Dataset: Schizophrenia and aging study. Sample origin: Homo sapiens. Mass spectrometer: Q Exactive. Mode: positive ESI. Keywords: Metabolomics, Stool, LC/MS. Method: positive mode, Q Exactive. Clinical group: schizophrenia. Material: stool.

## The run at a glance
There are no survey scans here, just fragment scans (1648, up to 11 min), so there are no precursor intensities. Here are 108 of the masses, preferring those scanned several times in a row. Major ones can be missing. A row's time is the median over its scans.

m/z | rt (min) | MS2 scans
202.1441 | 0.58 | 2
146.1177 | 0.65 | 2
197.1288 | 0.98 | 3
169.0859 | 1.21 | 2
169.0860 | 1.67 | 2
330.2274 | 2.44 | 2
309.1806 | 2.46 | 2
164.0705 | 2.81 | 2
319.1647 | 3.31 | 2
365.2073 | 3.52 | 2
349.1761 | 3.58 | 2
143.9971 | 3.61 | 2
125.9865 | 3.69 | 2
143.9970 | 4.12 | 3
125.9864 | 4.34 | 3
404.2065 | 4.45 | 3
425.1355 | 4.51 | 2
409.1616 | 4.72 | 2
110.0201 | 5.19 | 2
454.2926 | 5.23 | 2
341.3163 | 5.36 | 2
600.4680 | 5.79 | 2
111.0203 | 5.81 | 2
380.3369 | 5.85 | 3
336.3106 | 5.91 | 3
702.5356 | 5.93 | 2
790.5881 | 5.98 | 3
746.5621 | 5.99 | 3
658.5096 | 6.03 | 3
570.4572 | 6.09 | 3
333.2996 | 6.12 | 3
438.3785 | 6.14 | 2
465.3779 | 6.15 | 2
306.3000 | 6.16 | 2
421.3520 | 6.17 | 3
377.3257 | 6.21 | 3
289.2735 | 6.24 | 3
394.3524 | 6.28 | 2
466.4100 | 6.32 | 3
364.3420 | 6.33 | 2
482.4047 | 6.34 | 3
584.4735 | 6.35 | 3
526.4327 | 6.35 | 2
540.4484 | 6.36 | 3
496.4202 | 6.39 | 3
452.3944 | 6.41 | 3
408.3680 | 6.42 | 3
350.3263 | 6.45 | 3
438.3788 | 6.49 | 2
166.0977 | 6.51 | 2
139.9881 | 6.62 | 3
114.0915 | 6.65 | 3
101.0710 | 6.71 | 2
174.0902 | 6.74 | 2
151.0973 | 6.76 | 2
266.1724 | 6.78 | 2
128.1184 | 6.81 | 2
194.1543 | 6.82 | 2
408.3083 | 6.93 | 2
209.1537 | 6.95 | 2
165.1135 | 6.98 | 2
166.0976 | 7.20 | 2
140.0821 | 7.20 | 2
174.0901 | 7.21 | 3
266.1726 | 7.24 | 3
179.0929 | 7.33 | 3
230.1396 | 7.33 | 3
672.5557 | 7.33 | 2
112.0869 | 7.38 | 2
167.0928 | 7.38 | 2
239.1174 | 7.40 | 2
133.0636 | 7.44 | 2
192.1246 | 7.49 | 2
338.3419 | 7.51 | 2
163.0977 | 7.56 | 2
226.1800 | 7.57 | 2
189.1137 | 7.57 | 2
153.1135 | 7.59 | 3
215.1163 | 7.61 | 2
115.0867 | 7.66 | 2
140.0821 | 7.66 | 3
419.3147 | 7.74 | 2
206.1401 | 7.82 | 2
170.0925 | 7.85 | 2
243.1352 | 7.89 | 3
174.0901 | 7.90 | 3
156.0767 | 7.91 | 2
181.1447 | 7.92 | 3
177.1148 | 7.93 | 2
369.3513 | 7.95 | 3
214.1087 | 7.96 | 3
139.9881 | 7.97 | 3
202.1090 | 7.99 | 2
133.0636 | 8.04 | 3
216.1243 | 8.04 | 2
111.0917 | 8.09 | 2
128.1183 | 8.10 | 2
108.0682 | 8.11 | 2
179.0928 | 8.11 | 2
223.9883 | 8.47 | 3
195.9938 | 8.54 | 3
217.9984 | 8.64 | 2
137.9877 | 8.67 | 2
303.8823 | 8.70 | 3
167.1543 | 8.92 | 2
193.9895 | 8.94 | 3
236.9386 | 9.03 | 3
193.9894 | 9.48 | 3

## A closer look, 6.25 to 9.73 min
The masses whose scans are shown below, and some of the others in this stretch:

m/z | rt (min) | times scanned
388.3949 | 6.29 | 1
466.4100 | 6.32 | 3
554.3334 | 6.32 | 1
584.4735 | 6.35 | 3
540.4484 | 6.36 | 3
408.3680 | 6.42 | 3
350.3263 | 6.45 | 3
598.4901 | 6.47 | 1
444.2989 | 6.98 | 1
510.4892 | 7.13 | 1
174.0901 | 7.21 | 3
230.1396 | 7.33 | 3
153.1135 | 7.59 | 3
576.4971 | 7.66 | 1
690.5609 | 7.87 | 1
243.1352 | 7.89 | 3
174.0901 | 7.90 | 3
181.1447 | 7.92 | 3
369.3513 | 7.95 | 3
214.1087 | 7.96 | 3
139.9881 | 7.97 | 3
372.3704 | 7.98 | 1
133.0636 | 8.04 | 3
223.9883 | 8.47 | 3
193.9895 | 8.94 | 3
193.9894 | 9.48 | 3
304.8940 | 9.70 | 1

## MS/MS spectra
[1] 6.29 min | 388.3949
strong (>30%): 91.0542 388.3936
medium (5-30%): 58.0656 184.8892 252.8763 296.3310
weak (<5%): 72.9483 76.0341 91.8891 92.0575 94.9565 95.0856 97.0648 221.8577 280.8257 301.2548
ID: [M]+ of C27H50N; probably N-Benzyldimethylstearyl ammonium, CCCCCCCCCCCCCCCCCC[N+](C)(C)Cc1ccccc1 or a near isomer. (p = 0.89). Class: Benzene and substituted derivatives. This scan alone may not settle the call.
Peak assignments: 388.3936 C27H50N+ (precursor); 296.3310 C20H42N+ loss of C7H8; 95.0856 C7H11+; 91.0542 C7H7+; 58.0656 C3H8N+

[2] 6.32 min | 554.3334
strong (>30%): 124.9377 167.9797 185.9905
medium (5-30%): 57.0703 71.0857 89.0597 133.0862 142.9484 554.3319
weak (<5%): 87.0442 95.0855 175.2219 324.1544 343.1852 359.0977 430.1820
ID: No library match. Formula: undetermined. Small ions: 133.0862 C6H13O3+, 89.0597 C4H9O2+, 71.0857 C5H11+, 57.0703 C4H9+.

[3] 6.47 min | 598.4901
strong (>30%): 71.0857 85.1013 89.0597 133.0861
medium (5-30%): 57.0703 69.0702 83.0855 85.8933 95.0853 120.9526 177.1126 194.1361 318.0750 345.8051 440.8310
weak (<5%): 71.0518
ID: Tentatively CCCCCCCCCCCCCCCOCCOCCOCCOCCOCCOCCOCCOCCO or a related isomer (C31H64O9, [M+NH4]+). (p = 0.62). Class: Organooxygen compounds.
Peak assignments: 95.0853 C7H11+; 85.1013 C6H13+; 83.0855 C6H11+; 71.0857 C5H11+; 69.0702 C5H9+; 57.0703 C4H9+

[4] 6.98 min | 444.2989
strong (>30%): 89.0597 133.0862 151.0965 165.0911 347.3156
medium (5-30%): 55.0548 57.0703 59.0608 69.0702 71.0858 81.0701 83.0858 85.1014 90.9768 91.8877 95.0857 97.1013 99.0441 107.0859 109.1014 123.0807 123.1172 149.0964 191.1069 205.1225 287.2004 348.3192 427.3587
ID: Best ion formula, uncertain: C20H46NO7S+. (p = 0.58).
Chance of each structure for C20H42O7S [M+NH4]+: 38% 2-[2-(2-tetradecoxyethoxy)ethoxy]ethyl hydrogen sulfate, CCCCCCCCCCCCCCOCCOCCOCCOS(=O)(=O)O; 62% none of these
Peak assignments: 347.3156 C20H43O4+ loss of H3NO3S; 205.1225 C13H17O2+; 191.1069 C12H15O2+; 165.0911 C10H13O2+; 151.0965 C6H15O4+; 149.0964 C10H13O+; 133.0862 C6H13O3+; 123.1172 C9H15+; 123.0807 C8H11O+; 109.1014 C8H13+; 107.0859 C8H11+; 99.0441 C5H7O2+; 97.1013 C7H13+; 95.0857 C7H11+; 89.0597 C4H9O2+; 85.1014 C6H13+; 83.0858 C6H11+; 81.0701 C6H9+; 71.0858 C5H11+; 69.0702 C5H9+; 57.0703 C4H9+; 55.0548 C4H7+

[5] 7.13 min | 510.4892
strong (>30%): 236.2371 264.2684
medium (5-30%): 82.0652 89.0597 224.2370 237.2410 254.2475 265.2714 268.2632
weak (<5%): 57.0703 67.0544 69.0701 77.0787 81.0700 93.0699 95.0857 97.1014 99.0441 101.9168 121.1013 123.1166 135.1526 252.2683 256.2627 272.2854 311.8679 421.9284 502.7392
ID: Tentatively the lipid Cer 32:1;O2 (C32H63NO3, [M+H]+). (p = 0.58).
Peak assignments: 268.2632 C17H34NO+; 264.2684 C18H34N+; 256.2627 C16H34NO+; 254.2475 C16H32NO+; 252.2683 C17H34N+; 236.2371 C16H30N+; 224.2370 C15H30N+; 123.1166 C9H15+; 121.1013 C9H13+; 82.0652 C5H8N+; 69.0701 C5H9+

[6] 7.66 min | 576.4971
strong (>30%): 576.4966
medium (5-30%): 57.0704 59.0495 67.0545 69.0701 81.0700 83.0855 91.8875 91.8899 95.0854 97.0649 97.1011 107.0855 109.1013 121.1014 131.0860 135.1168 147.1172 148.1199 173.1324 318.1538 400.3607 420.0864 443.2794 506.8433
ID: Tentatively the lipid Cer 34:1;O3 (C34H67NO4, [M+Na]+). Another ion of the same compound would help confirm this. (p = 0.65).
Peak assignments: 576.4966 C34H67NNaO4+ (precursor); 173.1324 C13H17+; 147.1172 C11H15+; 135.1168 C10H15+; 131.0860 C10H11+; 121.1014 C9H13+; 109.1013 C8H13+; 107.0855 C8H11+; 97.1011 C7H13+; 97.0649 C6H9O+; 95.0854 C7H11+; 83.0855 C6H11+; 81.0700 C6H9+; 69.0701 C5H9+; 67.0545 C5H7+; 59.0495 C3H7O+; 57.0704 C4H9+

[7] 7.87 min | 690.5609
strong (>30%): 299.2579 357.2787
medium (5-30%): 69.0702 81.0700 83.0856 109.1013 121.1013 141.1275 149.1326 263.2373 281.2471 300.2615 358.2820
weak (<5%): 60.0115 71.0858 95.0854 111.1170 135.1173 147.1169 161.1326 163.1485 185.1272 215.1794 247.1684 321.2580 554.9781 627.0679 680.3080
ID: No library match. Formula: undetermined. Small ions: 149.1326 C11H17+, 141.1275 C9H17O+, 121.1013 C9H13+, 109.1013 C8H13+, 83.0856 C6H11+, 81.0700 C6H9+, 69.0702 C5H9+.

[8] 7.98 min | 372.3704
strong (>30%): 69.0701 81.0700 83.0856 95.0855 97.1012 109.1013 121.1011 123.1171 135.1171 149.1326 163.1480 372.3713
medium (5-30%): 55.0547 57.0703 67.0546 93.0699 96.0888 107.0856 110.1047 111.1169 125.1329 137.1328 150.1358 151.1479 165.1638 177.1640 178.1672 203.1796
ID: Ion formula C27H47+; adduct and structure open. (p = 0.91) Class: Steroids and steroid derivatives. What was isolated is the M+1 isotope of that ion.

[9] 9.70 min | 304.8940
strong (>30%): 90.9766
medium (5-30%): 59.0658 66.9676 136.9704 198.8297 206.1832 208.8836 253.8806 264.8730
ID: Likely inorganic or metal-containing ion. (p = 0.80)

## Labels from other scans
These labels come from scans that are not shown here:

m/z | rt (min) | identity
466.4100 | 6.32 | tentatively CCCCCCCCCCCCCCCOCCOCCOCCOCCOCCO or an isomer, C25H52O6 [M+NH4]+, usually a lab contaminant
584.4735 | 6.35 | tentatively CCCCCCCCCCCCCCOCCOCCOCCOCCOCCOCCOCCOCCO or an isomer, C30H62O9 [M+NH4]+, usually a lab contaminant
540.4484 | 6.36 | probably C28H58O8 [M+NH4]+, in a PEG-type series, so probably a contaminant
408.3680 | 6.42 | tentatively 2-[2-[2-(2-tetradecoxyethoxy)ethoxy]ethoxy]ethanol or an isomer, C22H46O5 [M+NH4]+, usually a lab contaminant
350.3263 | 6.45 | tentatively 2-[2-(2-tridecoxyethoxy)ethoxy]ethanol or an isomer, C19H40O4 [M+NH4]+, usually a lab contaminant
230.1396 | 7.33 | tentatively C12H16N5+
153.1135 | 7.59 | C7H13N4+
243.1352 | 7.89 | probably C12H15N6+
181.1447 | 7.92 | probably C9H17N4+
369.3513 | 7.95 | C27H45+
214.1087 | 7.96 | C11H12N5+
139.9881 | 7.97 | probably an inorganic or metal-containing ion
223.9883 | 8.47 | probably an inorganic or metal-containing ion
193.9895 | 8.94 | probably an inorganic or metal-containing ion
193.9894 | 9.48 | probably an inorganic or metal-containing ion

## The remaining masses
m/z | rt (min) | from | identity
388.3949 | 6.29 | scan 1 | likely N-Benzyldimethylstearyl ammonium or an isomer, C27H50N [M]+, usually a lab contaminant
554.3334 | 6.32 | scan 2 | not assigned
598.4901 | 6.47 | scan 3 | tentatively CCCCCCCCCCCCCCCOCCOCCOCCOCCOCCOCCOCCOCCO or an isomer, C31H64O9 [M+NH4]+, usually a lab contaminant
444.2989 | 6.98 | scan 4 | tentatively C20H46NO7S+
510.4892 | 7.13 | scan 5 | tentatively Cer 32:1;O2, C32H63NO3 [M+H]+
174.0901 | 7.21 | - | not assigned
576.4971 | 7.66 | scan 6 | tentatively Cer 34:1;O3, C34H67NO4 [M+Na]+
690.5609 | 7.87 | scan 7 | not assigned
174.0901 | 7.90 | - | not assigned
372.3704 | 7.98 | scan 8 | perhaps an isotope peak of C27H47+
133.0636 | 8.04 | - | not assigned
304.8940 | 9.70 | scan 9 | probably an inorganic or metal-containing ion